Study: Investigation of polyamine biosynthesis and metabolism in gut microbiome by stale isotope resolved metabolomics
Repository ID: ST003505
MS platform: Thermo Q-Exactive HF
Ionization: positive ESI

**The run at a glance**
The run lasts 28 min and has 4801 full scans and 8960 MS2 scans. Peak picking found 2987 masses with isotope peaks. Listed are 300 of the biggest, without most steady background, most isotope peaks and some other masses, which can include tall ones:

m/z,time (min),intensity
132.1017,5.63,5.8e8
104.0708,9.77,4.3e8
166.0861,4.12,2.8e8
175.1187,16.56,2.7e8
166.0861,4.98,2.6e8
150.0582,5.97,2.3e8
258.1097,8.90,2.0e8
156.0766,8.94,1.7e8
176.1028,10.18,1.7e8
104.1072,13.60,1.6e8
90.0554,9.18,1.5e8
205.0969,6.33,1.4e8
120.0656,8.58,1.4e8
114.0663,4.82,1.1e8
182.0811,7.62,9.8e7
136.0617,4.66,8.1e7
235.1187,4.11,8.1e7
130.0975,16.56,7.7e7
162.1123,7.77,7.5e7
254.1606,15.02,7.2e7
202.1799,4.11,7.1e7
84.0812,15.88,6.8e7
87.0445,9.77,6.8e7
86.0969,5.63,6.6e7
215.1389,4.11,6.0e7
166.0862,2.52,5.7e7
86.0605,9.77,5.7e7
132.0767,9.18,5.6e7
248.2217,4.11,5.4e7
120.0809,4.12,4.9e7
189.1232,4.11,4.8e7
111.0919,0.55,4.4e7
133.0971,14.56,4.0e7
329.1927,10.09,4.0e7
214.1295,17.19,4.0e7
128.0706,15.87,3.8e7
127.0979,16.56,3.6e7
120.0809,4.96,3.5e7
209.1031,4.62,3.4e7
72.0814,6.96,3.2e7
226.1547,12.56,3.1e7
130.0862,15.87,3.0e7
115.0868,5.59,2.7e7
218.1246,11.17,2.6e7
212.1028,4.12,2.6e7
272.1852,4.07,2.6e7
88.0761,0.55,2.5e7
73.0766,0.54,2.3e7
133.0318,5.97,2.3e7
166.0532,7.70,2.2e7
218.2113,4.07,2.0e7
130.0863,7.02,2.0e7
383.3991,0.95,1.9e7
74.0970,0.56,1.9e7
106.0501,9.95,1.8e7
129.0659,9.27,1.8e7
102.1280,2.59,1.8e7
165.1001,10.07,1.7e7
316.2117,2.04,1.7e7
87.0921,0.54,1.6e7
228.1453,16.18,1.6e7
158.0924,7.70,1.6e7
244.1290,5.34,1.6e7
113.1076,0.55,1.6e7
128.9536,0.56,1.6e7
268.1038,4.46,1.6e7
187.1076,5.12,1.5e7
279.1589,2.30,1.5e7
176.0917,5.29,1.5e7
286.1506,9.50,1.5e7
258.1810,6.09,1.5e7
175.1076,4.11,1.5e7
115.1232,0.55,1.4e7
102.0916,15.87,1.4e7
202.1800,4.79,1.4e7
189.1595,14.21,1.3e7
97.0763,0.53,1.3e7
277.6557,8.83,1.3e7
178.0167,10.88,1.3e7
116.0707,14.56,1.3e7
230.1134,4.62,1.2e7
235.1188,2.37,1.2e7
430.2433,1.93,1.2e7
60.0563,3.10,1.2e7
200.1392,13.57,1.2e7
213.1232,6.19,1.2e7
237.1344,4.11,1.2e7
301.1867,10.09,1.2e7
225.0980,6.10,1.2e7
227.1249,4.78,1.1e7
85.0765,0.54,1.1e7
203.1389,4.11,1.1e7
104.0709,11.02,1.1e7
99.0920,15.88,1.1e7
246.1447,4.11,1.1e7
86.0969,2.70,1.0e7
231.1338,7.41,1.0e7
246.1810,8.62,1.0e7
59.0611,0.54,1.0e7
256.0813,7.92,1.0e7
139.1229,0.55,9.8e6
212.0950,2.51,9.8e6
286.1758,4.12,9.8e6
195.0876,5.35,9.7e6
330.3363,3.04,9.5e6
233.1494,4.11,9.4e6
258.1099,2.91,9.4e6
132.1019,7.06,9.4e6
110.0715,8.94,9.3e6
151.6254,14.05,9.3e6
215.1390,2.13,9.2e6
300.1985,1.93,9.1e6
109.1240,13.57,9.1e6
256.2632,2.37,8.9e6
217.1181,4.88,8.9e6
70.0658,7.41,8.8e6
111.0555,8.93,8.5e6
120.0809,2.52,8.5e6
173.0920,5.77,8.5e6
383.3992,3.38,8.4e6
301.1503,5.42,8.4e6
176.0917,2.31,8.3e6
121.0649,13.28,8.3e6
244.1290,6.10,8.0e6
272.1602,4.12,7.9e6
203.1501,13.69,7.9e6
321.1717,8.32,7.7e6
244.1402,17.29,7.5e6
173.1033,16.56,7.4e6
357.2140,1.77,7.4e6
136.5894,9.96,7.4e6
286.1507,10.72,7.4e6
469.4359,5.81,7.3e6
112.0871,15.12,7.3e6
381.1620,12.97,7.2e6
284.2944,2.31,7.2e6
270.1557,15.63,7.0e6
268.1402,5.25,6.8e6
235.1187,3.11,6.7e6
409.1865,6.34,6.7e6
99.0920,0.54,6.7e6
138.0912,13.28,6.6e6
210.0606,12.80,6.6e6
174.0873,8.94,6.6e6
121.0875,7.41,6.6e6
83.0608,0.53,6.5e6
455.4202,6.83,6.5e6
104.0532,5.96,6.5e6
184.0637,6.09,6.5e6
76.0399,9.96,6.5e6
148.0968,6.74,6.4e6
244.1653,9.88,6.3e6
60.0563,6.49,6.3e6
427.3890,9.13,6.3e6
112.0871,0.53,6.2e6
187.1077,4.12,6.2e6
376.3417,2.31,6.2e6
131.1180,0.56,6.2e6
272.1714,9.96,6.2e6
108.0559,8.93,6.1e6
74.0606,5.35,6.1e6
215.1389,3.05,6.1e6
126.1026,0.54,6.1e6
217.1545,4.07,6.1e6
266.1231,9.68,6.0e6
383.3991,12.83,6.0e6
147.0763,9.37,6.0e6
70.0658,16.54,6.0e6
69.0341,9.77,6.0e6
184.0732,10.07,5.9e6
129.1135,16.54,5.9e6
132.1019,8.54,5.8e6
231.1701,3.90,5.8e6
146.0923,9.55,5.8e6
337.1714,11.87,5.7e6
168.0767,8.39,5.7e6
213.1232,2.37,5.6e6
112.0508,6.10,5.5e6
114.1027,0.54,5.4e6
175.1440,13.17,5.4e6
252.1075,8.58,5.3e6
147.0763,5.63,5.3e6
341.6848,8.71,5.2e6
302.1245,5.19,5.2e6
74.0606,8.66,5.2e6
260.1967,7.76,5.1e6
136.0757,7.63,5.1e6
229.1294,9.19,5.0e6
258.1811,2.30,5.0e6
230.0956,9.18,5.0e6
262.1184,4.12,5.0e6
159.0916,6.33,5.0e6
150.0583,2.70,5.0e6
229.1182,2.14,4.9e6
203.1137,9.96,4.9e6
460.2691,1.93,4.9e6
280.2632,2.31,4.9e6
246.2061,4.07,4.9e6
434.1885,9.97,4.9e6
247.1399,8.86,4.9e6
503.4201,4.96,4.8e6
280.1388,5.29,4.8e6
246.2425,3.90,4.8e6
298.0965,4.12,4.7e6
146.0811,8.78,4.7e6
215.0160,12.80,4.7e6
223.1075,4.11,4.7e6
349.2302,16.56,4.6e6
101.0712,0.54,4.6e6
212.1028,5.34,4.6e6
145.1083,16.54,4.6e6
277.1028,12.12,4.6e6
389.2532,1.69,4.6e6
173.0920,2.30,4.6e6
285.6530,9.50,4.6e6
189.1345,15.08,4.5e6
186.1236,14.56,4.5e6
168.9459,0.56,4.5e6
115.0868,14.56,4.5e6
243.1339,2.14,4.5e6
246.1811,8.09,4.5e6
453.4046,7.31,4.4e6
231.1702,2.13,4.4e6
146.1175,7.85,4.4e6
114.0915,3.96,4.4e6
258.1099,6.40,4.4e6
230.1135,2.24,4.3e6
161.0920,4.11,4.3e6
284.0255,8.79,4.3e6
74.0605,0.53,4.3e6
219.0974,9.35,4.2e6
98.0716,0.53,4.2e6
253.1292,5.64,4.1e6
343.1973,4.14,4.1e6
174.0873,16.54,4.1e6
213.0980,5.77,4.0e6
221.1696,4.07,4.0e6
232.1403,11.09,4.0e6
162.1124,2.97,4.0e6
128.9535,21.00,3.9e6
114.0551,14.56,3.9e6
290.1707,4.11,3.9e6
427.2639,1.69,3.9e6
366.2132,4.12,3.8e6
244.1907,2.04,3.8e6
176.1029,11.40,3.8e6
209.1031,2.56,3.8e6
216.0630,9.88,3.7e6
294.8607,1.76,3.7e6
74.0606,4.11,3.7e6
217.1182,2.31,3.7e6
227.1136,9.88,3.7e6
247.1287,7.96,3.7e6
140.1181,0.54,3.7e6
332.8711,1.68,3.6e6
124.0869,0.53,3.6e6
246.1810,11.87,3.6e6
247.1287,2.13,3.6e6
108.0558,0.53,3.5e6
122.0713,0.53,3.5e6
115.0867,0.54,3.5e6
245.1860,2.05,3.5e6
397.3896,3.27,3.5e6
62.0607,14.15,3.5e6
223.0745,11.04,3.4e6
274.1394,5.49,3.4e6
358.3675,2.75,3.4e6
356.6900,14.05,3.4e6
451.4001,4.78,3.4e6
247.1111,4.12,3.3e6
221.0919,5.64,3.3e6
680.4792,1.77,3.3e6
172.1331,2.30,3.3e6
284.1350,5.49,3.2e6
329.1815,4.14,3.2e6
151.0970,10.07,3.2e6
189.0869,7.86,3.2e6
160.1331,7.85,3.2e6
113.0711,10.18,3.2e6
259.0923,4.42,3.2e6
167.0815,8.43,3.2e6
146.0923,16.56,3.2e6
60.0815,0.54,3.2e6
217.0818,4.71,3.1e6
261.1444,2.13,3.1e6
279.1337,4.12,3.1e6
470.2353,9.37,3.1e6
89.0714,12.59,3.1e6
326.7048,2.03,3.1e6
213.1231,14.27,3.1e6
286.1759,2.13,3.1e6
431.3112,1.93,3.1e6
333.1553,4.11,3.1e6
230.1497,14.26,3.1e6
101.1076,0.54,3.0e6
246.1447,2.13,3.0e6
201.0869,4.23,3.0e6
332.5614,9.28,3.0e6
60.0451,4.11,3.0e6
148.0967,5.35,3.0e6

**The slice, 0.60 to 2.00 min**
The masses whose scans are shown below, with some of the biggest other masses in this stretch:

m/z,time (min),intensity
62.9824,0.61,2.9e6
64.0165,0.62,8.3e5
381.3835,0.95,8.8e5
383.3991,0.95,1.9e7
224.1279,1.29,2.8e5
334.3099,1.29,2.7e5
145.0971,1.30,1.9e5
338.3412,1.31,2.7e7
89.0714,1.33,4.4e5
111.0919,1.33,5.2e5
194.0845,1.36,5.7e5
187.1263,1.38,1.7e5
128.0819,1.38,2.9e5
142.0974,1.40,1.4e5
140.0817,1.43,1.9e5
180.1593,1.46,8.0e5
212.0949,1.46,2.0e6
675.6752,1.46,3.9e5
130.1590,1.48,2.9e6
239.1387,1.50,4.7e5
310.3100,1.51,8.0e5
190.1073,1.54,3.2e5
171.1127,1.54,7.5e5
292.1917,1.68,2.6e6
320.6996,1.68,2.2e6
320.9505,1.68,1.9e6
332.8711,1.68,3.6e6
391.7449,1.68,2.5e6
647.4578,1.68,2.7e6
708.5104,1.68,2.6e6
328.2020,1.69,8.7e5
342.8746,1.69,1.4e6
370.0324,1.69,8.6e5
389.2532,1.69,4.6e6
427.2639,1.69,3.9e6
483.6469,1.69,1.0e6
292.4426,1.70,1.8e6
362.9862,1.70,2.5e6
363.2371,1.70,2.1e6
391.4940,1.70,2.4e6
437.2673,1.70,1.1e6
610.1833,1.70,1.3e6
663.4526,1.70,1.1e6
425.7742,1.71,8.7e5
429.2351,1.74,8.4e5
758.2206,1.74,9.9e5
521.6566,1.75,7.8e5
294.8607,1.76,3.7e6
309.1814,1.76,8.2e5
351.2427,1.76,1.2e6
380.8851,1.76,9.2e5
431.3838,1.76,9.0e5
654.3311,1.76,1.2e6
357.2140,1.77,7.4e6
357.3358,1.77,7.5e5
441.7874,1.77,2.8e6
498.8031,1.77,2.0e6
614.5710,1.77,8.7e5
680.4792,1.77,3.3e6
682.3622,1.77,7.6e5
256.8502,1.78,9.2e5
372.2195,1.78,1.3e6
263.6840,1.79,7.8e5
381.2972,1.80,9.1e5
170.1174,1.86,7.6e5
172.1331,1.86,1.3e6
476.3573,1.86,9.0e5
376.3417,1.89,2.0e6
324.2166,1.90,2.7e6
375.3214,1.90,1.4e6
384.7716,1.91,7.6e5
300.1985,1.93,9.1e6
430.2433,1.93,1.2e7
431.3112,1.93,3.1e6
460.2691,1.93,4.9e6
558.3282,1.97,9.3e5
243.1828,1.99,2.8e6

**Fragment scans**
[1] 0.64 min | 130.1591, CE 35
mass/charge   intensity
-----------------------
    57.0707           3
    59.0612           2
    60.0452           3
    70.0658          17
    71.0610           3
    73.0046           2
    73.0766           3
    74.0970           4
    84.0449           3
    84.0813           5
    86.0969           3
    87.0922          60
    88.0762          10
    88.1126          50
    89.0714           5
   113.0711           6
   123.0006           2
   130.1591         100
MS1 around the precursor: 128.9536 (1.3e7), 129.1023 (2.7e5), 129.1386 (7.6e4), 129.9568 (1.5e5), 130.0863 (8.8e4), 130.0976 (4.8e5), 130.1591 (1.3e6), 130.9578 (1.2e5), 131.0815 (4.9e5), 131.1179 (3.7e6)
Composition C8H20N+; not identified further.

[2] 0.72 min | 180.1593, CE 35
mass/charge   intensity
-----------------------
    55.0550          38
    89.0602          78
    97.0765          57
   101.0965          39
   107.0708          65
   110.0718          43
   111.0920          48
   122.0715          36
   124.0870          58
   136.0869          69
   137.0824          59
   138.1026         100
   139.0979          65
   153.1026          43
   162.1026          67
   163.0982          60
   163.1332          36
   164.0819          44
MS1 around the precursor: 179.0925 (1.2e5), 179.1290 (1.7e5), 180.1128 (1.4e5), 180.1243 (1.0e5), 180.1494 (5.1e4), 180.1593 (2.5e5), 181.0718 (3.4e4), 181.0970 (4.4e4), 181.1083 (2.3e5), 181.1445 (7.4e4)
Neutral losses: NH3 to 163.1332. By mass alone: 163.1332 C8H19O3+, 107.0708 C4H11O3+. Formula: undetermined. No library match. The spectrum may be mixed.

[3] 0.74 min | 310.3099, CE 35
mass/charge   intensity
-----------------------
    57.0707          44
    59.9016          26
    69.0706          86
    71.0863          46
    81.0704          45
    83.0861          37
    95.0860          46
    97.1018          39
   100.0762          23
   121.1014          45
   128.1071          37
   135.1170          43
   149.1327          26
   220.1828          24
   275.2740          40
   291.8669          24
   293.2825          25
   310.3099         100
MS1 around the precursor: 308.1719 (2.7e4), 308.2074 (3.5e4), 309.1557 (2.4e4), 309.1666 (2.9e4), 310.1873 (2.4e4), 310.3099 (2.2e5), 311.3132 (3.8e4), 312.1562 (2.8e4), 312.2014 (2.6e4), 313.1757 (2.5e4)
A weak lead: FA 20:1 amide, C20H39NO, [M+H]+. Estimated probability 0.57.
Annotated peaks: m/z 57.0707 C4H9+; m/z 69.0706 C5H9+; m/z 71.0863 C5H11+; m/z 81.0704 C6H9+; m/z 83.0861 C6H11+; m/z 95.0860 C7H11+; m/z 97.1018 C7H13+; m/z 100.0762 C5H10NO+; m/z 121.1014 C9H13+; m/z 128.1071 C7H14NO+; m/z 135.1170 C10H15+; m/z 149.1327 C11H17+; m/z 275.2740 C20H35+ (H2O + NH3 lost); m/z 310.3099 C20H40NO+ precursor

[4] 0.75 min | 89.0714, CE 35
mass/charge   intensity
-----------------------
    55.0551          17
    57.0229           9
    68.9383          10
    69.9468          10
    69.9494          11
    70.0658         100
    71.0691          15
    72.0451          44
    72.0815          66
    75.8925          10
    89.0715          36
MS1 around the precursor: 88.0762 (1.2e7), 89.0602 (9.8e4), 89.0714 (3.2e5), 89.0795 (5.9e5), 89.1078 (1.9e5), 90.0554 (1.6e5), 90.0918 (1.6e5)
Neutral losses: NH3 to 72.0451. By mass alone: 72.0451 C3H6NO+. Formula: undetermined. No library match. The spectrum may be mixed.

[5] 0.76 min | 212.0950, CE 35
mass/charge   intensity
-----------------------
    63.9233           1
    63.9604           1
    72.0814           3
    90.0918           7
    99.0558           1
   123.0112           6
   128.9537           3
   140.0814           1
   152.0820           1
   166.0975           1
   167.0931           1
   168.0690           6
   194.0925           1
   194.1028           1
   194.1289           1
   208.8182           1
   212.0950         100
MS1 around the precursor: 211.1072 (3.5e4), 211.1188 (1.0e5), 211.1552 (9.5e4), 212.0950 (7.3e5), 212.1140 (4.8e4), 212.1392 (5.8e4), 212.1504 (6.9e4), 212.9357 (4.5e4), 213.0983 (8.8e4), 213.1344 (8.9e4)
Composition C7H18NO4S+; not identified further. This scan alone may not settle the call. Estimated probability 0.93.
Annotated peaks: m/z 72.0814 C4H10N+; m/z 90.0918 C4H12NO+; m/z 123.0112 C3H7O3S+ (C4H11NO lost); m/z 168.0690 C5H14NO3S+ (C2H4O lost); m/z 212.0950 C7H18NO4S+ precursor

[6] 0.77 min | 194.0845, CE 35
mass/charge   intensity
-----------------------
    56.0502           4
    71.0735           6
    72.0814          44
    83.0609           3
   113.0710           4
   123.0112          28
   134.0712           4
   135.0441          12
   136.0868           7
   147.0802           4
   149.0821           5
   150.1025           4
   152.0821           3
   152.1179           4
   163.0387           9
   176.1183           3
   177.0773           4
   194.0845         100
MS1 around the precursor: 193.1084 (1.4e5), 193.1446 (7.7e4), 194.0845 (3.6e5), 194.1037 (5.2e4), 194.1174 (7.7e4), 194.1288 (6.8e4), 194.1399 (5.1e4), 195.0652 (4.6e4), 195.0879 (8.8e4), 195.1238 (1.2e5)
By mass alone: 72.0814 C4H10N+. Formula: undetermined. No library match.

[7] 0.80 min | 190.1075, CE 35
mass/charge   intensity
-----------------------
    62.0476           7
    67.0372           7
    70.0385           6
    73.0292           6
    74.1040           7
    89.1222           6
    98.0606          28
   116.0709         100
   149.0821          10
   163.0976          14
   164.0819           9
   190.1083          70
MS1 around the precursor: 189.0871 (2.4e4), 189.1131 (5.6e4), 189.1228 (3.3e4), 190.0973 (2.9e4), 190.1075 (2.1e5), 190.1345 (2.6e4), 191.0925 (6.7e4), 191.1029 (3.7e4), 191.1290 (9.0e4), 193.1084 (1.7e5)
Neutral losses: HCN to 163.0976. By mass alone: 149.0821 C7H9N4+, 116.0709 C5H10NO2+, 98.0606 C5H8NO+. Ranked ion formulas (unconfirmed): C8H16NO4+ 0.35. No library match.

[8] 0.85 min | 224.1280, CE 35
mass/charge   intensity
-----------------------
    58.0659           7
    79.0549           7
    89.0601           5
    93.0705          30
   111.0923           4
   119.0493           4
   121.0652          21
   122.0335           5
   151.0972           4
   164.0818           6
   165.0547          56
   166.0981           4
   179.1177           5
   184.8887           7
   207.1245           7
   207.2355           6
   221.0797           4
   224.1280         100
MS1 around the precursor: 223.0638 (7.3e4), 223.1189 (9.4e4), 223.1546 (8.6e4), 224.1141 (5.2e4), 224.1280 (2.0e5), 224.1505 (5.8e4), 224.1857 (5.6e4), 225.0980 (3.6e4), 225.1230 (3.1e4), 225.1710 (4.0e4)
Composition C12H18NO3+; not identified further. Estimated probability 0.95.
Annotated peaks: m/z 58.0659 C3H8N+; m/z 79.0549 C6H7+; m/z 93.0705 C7H9+; m/z 119.0493 C8H7O+; m/z 121.0652 C8H9O+; m/z 165.0547 C9H9O3+ (C3H9N lost); m/z 224.1280 C12H18NO3+ precursor

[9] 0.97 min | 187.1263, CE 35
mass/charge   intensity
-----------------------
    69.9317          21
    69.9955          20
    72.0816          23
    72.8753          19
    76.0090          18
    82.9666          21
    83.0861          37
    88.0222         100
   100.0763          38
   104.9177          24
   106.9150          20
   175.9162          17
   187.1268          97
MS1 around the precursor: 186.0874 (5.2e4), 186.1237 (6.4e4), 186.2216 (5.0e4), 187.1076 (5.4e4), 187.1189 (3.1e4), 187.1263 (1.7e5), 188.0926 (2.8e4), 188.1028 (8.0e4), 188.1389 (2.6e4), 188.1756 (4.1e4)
By mass alone: 83.0861 C6H11+. Formula: undetermined. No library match.

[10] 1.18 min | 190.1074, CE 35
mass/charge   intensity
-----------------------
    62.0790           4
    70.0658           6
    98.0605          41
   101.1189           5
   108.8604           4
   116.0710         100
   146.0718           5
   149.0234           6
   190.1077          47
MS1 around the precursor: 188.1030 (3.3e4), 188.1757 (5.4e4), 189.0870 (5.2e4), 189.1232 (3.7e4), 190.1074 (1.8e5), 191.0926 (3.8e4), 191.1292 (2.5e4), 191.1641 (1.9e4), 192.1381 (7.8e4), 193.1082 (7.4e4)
Composition C8H16NO4+; not identified further. Estimated probability 1.00.
Annotated peaks: m/z 70.0658 C4H8N+; m/z 98.0605 C5H8NO+ (C3H8O3 lost); m/z 116.0710 C5H10NO2+ (C3H6O2 lost); m/z 190.1077 C8H16NO4+ precursor

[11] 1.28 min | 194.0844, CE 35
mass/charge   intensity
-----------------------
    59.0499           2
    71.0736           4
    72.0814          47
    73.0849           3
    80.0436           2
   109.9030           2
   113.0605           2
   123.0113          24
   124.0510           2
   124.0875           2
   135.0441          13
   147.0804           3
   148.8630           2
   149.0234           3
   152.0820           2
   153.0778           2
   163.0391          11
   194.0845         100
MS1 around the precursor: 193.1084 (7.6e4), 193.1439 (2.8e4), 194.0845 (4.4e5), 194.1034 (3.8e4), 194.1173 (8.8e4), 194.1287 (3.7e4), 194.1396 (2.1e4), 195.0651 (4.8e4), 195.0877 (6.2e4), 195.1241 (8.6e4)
Composition C7H16NO3S+; not identified further. This ion alone may not settle the call. Estimated probability 0.98.
Annotated peaks: m/z 59.0499 C3H7O+; m/z 72.0814 C4H10N+; m/z 113.0605 C6H9O2+; m/z 123.0113 C3H7O3S+ (C4H9N lost); m/z 194.0845 C7H16NO3S+ precursor

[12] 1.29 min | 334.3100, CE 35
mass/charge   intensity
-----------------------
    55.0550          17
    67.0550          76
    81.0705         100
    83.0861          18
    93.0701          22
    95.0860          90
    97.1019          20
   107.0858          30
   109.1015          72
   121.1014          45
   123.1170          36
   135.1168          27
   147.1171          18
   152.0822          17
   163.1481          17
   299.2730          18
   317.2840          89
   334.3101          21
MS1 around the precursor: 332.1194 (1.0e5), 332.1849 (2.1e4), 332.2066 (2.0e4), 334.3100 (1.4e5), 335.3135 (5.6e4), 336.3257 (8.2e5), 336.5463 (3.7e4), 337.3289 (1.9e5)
Composition C22H40NO+; not identified further. Estimated probability 1.00.
Annotated peaks: m/z 55.0550 C4H7+; m/z 67.0550 C5H7+; m/z 81.0705 C6H9+; m/z 83.0861 C6H11+; m/z 93.0701 C7H9+; m/z 95.0860 C7H11+; m/z 97.1019 C7H13+; m/z 107.0858 C8H11+; m/z 109.1015 C8H13+; m/z 121.1014 C9H13+; m/z 123.1170 C9H15+; m/z 135.1168 C10H15+; m/z 147.1171 C11H15+; m/z 163.1481 C12H19+; m/z 317.2840 C22H37O+ (NH3 lost); m/z 334.3101 C22H40NO+ precursor

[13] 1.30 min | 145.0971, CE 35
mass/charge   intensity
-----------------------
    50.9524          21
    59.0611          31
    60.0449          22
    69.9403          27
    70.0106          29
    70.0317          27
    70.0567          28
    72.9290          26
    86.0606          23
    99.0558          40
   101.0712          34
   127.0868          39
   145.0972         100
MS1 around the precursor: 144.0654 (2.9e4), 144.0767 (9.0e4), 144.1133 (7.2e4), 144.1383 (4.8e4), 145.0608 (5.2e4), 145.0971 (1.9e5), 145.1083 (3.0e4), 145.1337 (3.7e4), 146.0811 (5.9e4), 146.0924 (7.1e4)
Composition C6H13N2O2+; not identified further. Estimated probability 0.97.
Annotated peaks: m/z 59.0611 C2H7N2+ (C4H6O2 lost); m/z 60.0449 C2H6NO+ (C4H7NO lost); m/z 86.0606 C4H8NO+ (C2H5NO lost); m/z 99.0558 C4H7N2O+ (C2H6O lost); m/z 101.0712 C4H9N2O+ (C2H4O lost); m/z 127.0868 C6H11N2O+ (H2O lost); m/z 145.0972 C6H13N2O2+ precursor

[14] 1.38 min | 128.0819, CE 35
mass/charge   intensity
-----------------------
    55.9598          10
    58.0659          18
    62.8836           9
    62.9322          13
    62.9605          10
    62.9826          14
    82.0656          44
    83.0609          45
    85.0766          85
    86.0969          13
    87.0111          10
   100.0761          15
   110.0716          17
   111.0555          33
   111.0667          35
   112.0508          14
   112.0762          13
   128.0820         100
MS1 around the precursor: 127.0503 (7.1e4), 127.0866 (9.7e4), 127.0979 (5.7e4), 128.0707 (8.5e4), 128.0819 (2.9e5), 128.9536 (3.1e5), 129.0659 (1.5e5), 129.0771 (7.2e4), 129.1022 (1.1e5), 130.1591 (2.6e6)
Composition C5H10N3O+; not identified further. Estimated probability 1.00.
Annotated peaks: m/z 58.0659 C3H8N+ (C2H2N2O lost); m/z 83.0609 C4H7N2+ (CH3NO lost); m/z 85.0766 C4H9N2+ (HNCO lost); m/z 110.0716 C5H8N3+ (H2O lost); m/z 111.0555 C5H7N2O+ (NH3 lost); m/z 112.0508 C4H6N3O+ (CH4 lost); m/z 128.0820 C5H10N3O+ precursor

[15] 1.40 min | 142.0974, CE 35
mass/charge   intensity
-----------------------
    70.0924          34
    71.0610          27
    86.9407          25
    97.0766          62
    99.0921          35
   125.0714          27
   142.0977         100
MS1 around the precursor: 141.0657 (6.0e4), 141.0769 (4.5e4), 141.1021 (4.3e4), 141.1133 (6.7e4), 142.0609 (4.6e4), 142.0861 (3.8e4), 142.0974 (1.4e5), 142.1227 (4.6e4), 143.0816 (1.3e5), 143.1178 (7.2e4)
Likely formula C6H11N3O ([M+H]+, ion C6H12N3O+). Estimated probability 0.84.
Annotated peaks: m/z 71.0610 C3H7N2+ (C3H5NO lost); m/z 97.0766 C5H9N2+ (CH3NO lost); m/z 99.0921 C5H11N2+ (HNCO lost); m/z 125.0714 C6H9N2O+ (NH3 lost); m/z 142.0977 C6H12N3O+ precursor

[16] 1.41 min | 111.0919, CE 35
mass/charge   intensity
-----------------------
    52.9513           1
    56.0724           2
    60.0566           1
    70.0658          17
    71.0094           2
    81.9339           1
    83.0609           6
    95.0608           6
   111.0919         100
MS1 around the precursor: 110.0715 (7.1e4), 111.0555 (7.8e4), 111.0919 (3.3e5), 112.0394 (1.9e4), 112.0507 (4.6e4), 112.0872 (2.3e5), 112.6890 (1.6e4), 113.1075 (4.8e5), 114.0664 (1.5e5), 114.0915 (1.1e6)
Composition C6H11N2+; not identified further. Estimated probability 0.99.
Annotated peaks: m/z 70.0658 C4H8N+ (C2H3N lost); m/z 83.0609 C4H7N2+ (C2H4 lost); m/z 95.0608 C5H7N2+ (CH4 lost); m/z 111.0919 C6H11N2+ precursor

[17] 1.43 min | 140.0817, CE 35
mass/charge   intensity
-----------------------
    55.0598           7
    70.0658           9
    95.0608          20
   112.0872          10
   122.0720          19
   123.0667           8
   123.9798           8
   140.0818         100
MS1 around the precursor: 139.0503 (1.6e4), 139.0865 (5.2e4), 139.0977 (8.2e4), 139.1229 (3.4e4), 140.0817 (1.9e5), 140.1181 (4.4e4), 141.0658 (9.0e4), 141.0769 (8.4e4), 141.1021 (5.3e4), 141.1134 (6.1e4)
Likely formula C6H9N3O ([M+H]+, ion C6H10N3O+). Estimated probability 0.91.
Possible structures for C6H9N3O [M+H]+ (probability): N-[2-(1H-imidazol-5-yl)ethyl]formamide, O=CNCCc1cnc[nH]1: 0.42; 4-Amino-5-hydroxymethyl-2-methylpyrimidine, Cc1ncc(CO)c(=N)[nH]1: 0.15; not listed: 0.43
Annotated peaks: m/z 70.0658 C4H8N+ (C2H2N2O lost); m/z 95.0608 C5H7N2+ (CH3NO lost); m/z 112.0872 C5H10N3+ (CO lost); m/z 122.0720 C6H8N3+ (H2O lost); m/z 140.0818 C6H10N3O+ precursor

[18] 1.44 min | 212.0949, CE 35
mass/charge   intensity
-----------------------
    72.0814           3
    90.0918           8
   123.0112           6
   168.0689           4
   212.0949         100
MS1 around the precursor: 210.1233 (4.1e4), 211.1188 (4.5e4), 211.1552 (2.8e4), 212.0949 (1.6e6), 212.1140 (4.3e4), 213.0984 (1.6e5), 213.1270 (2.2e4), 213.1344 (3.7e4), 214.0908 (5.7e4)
Composition C7H18NO4S+; not identified further. Estimated probability 1.00.
Annotated peaks: m/z 72.0814 C4H10N+; m/z 90.0918 C4H12NO+; m/z 123.0112 C3H7O3S+ (C4H11NO lost); m/z 168.0689 C5H14NO3S+ (C2H4O lost); m/z 212.0949 C7H18NO4S+ precursor

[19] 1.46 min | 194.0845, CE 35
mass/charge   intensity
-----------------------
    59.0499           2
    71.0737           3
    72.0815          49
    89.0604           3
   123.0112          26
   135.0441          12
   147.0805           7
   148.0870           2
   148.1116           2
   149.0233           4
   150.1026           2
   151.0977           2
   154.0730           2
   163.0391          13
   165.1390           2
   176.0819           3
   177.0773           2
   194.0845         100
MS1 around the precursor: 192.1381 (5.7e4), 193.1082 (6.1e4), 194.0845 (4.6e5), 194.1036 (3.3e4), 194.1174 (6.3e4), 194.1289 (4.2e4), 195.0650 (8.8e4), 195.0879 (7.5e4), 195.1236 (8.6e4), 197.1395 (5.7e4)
Composition C7H16NO3S+; not identified further. This ion alone may not settle the call. Estimated probability 0.98.
Annotated peaks: m/z 59.0499 C3H7O+; m/z 72.0815 C4H10N+; m/z 89.0604 C4H9O2+; m/z 123.0112 C3H7O3S+ (C4H9N lost); m/z 194.0845 C7H16NO3S+ precursor

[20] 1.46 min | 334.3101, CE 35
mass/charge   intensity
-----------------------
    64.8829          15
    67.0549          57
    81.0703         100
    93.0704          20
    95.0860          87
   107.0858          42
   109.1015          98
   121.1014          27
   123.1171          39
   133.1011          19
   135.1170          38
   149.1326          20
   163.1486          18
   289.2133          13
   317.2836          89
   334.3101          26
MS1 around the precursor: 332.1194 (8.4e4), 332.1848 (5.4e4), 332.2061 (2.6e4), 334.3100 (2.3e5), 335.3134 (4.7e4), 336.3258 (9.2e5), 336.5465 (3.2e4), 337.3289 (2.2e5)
Composition C22H40NO+; not identified further. Estimated probability 1.00.
Annotated peaks: m/z 67.0549 C5H7+; m/z 81.0703 C6H9+; m/z 93.0704 C7H9+; m/z 95.0860 C7H11+; m/z 107.0858 C8H11+; m/z 109.1015 C8H13+; m/z 121.1014 C9H13+; m/z 123.1171 C9H15+; m/z 133.1011 C10H13+; m/z 135.1170 C10H15+; m/z 149.1326 C11H17+; m/z 163.1486 C12H19+; m/z 317.2836 C22H37O+ (NH3 lost); m/z 334.3101 C22H40NO+ precursor

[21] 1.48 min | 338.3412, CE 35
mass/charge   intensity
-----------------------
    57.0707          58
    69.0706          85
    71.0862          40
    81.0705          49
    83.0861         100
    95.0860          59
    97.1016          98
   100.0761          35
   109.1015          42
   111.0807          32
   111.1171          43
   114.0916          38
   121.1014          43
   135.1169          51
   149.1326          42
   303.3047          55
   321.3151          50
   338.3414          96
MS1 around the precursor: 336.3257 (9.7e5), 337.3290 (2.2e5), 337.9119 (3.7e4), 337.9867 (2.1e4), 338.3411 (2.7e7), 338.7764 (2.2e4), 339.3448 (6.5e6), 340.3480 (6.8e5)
Composition C22H44NO+; not identified further. Possibly formed in the source. Estimated probability 1.00.
Annotated peaks: m/z 57.0707 C4H9+; m/z 69.0706 C5H9+; m/z 71.0862 C5H11+; m/z 81.0705 C6H9+; m/z 83.0861 C6H11+; m/z 95.0860 C7H11+; m/z 97.1016 C7H13+; m/z 100.0761 C5H10NO+; m/z 109.1015 C8H13+; m/z 111.0807 C7H11O+; m/z 111.1171 C8H15+; m/z 114.0916 C6H12NO+; m/z 121.1014 C9H13+; m/z 135.1169 C10H15+; m/z 149.1326 C11H17+; m/z 303.3047 C22H39+ (H2O + NH3 lost); m/z 321.3151 C22H41O+ (NH3 lost); m/z 338.3414 C22H44NO+ precursor

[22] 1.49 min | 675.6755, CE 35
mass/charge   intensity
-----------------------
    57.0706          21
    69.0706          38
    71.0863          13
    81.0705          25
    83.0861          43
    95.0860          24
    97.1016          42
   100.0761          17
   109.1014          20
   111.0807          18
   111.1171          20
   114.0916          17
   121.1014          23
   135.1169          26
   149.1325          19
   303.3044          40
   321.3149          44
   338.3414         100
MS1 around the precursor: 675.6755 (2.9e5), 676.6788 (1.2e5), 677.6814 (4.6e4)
Composition C44H87N2O2+; not identified further. Estimated probability 0.99.
Annotated peaks: m/z 57.0706 C4H9+; m/z 69.0706 C5H9+; m/z 71.0863 C5H11+; m/z 81.0705 C6H9+; m/z 83.0861 C6H11+; m/z 95.0860 C7H11+; m/z 97.1016 C7H13+; m/z 100.0761 C5H10NO+; m/z 109.1014 C8H13+; m/z 111.0807 C7H11O+; m/z 111.1171 C8H15+; m/z 114.0916 C6H12NO+; m/z 121.1014 C9H13+; m/z 135.1169 C10H15+; m/z 149.1325 C11H17+; m/z 303.3044 C22H39+; m/z 321.3149 C22H41O+; m/z 338.3414 C22H44NO+

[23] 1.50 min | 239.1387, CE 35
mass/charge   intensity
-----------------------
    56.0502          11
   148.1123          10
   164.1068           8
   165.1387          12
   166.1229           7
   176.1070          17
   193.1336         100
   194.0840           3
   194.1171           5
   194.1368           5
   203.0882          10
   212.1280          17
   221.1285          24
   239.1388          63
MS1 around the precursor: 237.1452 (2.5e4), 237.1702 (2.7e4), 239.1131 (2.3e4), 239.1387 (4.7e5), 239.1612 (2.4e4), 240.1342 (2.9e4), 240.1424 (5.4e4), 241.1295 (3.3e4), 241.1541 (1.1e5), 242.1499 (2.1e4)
Composition C12H19N2O3+; not identified further. Estimated probability 0.98.
Annotated peaks: m/z 56.0502 C3H6N+; m/z 148.1123 C10H14N+ (C2H5NO3 lost); m/z 164.1068 C10H14NO+ (C2H5NO2 lost); m/z 165.1387 C10H17N2+ (C2H2O3 lost); m/z 166.1229 C10H16NO+ (C2H3NO2 lost); m/z 176.1070 C11H14NO+ (CH5NO2 lost); m/z 193.1336 C11H17N2O+ (CH2O2 lost); m/z 194.1171 C11H16NO2+ (CH3NO lost); m/z 212.1280 C11H18NO3+ (HCN lost); m/z 221.1285 C12H17N2O2+ (H2O lost); m/z 239.1388 C12H19N2O3+ precursor

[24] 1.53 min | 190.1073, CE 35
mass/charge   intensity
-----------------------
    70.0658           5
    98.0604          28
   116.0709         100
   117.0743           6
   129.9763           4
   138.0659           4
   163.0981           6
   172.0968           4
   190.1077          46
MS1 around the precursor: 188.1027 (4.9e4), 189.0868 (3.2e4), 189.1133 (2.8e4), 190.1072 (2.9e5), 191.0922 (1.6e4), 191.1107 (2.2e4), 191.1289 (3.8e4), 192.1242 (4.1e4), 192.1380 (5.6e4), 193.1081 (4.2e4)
Composition C8H16NO4+; not identified further. Estimated probability 1.00.
Annotated peaks: m/z 70.0658 C4H8N+; m/z 98.0604 C5H8NO+ (C3H8O3 lost); m/z 116.0709 C5H10NO2+ (C3H6O2 lost); m/z 172.0968 C8H14NO3+ (H2O lost); m/z 190.1077 C8H16NO4+ precursor

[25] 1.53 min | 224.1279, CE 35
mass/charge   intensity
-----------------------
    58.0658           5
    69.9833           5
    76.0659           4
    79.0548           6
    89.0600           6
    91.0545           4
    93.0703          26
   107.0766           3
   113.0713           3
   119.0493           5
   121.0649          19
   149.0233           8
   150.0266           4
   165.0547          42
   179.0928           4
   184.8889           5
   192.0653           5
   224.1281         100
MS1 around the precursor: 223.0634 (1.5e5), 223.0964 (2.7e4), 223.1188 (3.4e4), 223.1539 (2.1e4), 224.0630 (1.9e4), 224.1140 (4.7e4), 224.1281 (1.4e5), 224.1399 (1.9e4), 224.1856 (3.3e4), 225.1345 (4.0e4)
Composition C12H18NO3+; not identified further. Estimated probability 1.00.
Possible structures for C12H18NO3 [M]+ (probability): tyrosine betaine, C[N+](C)(C)C(Cc1ccc(O)cc1)C(=O)O: 0.10; C[N+](C)(C)CC(OC(=O)O)c1ccccc1 (in silico): 0.05; not listed: 0.85
Annotated peaks: m/z 58.0658 C3H8N+; m/z 79.0548 C6H7+; m/z 91.0545 C7H7+; m/z 93.0703 C7H9+; m/z 119.0493 C8H7O+; m/z 121.0649 C8H9O+; m/z 165.0547 C9H9O3+ (C3H9N lost); m/z 224.1281 C12H18NO3+ precursor

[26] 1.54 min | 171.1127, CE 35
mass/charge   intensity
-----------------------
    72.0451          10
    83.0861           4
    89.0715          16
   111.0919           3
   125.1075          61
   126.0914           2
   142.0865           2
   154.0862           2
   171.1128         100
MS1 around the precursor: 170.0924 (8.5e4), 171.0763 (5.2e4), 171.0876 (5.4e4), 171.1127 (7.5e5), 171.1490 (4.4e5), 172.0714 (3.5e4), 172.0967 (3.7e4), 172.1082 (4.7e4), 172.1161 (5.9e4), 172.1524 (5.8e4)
Composition C8H15N2O2+; not identified further. Estimated probability 0.99.
Annotated peaks: m/z 72.0451 C3H6NO+ (C5H9NO lost); m/z 83.0861 C6H11+ (C2H4N2O2 lost); m/z 89.0715 C3H9N2O+ (C5H6O lost); m/z 111.0919 C6H11N2+ (C2H4O2 lost); m/z 125.1075 C7H13N2+ (CH2O2 lost); m/z 171.1128 C8H15N2O2+ precursor

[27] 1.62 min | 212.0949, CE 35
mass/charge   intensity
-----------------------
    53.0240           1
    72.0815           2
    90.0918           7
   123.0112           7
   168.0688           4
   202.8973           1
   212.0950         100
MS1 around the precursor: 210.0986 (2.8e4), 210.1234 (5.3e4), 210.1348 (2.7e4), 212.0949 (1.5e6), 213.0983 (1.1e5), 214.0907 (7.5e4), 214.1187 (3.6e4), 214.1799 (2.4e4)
Composition C7H18NO4S+; not identified further. Estimated probability 1.00. Likely class: Organic sulfonic acids and derivatives.
Annotated peaks: m/z 72.0815 C4H10N+; m/z 90.0918 C4H12NO+; m/z 123.0112 C3H7O3S+ (C4H11NO lost); m/z 168.0688 C5H14NO3S+ (C2H4O lost); m/z 212.0950 C7H18NO4S+ precursor

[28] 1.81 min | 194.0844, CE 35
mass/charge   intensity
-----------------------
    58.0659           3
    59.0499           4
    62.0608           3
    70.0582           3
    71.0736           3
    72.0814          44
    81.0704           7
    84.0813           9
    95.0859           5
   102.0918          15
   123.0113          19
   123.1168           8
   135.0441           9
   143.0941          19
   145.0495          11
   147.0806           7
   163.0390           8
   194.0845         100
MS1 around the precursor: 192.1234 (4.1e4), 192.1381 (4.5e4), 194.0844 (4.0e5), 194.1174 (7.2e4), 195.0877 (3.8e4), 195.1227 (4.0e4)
Likely formula C7H17NO4S ([M+H-H2O]+, ion C7H16NO3S+). This scan alone may not settle the call. Estimated probability 0.71.
Possible structures for C7H17NO4S [M+H-H2O]+ (probability): 3-[2-hydroxypropyl(methyl)amino]propane-1-sulfonic acid, CC(O)CN(C)CCCS(=O)(=O)O: 0.32; not listed: 0.68
Annotated peaks: m/z 58.0659 C3H8N+; m/z 59.0499 C3H7O+; m/z 62.0608 C2H8NO+; m/z 72.0814 C4H10N+; m/z 81.0704 C6H9+; m/z 84.0813 C5H10N+; m/z 95.0859 C7H11+; m/z 102.0918 C5H12NO+ (C2H4O2S lost); m/z 123.0113 C3H7O3S+ (C4H9N lost); m/z 194.0845 C7H16NO3S+ precursor

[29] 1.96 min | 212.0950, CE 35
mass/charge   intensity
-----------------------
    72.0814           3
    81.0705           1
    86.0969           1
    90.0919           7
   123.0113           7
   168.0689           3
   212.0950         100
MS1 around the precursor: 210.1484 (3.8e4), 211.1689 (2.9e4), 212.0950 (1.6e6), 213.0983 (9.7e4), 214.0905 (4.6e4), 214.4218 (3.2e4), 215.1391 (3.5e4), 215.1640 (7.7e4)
Composition C7H18NO4S+; not identified further. Estimated probability 1.00. Likely class: Organic sulfonic acids and derivatives.
Annotated peaks: m/z 72.0814 C4H10N+; m/z 81.0705 C6H9+; m/z 86.0969 C5H12N+; m/z 90.0919 C4H12NO+; m/z 123.0113 C3H7O3S+ (C4H11NO lost); m/z 168.0689 C5H14NO3S+ (C2H4O lost); m/z 212.0950 C7H18NO4S+ precursor

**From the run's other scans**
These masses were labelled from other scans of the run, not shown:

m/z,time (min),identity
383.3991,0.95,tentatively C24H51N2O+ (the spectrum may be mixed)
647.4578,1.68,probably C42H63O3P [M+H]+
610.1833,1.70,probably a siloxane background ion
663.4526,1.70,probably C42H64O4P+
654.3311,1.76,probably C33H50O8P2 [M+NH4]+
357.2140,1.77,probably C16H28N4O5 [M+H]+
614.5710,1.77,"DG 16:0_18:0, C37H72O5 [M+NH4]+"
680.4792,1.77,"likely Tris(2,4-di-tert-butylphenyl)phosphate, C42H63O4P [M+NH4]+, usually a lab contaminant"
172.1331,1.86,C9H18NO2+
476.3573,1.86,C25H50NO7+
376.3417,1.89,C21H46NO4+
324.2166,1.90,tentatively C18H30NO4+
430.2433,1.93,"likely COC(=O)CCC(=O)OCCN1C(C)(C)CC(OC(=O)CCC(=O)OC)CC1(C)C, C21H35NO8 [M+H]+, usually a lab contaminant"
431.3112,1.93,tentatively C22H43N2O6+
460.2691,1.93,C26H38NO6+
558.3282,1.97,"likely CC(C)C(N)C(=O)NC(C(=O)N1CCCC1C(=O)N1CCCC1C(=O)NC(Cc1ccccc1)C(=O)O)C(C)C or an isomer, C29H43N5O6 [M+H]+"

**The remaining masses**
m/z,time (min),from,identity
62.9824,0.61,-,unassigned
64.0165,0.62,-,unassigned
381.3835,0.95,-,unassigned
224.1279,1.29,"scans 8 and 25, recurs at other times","C12H18NO3+ (perhaps background, or a peak's tail)"
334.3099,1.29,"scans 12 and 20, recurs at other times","C22H40NO+ (perhaps background, or a peak's tail)"
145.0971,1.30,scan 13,C6H13N2O2+
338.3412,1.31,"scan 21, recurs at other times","C22H44NO+ (perhaps background, or a peak's tail)"
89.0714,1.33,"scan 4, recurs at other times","unassigned (perhaps background, or a peak's tail)"
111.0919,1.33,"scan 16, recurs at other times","C6H11N2+ (perhaps background, or a peak's tail)"
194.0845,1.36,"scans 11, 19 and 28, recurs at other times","probably C7H17NO4S [M+H-H2O]+ (perhaps background, or a peak's tail)"
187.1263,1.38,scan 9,unassigned
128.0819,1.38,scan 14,C5H10N3O+
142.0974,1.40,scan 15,probably C6H11N3O [M+H]+
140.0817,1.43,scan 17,probably C6H9N3O [M+H]+
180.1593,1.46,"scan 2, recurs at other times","unassigned (perhaps background, or a peak's tail)"
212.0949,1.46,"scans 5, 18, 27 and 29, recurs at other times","probably C7H18NO4S+ (perhaps background, or a peak's tail)"
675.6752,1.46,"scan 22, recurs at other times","C44H87N2O2+ (perhaps background, or a peak's tail)"
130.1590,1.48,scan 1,probably C8H20N+
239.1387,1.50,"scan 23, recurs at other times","C12H19N2O3+ (perhaps background, or a peak's tail)"
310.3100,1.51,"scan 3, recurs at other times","tentatively FA 20:1 amide, C20H39NO [M+H]+, usually a lab contaminant (perhaps background, or a peak's tail)"
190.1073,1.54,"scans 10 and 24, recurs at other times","C8H16NO4+ (perhaps background, or a peak's tail)"
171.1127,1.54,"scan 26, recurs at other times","C8H15N2O2+ (perhaps background, or a peak's tail)"
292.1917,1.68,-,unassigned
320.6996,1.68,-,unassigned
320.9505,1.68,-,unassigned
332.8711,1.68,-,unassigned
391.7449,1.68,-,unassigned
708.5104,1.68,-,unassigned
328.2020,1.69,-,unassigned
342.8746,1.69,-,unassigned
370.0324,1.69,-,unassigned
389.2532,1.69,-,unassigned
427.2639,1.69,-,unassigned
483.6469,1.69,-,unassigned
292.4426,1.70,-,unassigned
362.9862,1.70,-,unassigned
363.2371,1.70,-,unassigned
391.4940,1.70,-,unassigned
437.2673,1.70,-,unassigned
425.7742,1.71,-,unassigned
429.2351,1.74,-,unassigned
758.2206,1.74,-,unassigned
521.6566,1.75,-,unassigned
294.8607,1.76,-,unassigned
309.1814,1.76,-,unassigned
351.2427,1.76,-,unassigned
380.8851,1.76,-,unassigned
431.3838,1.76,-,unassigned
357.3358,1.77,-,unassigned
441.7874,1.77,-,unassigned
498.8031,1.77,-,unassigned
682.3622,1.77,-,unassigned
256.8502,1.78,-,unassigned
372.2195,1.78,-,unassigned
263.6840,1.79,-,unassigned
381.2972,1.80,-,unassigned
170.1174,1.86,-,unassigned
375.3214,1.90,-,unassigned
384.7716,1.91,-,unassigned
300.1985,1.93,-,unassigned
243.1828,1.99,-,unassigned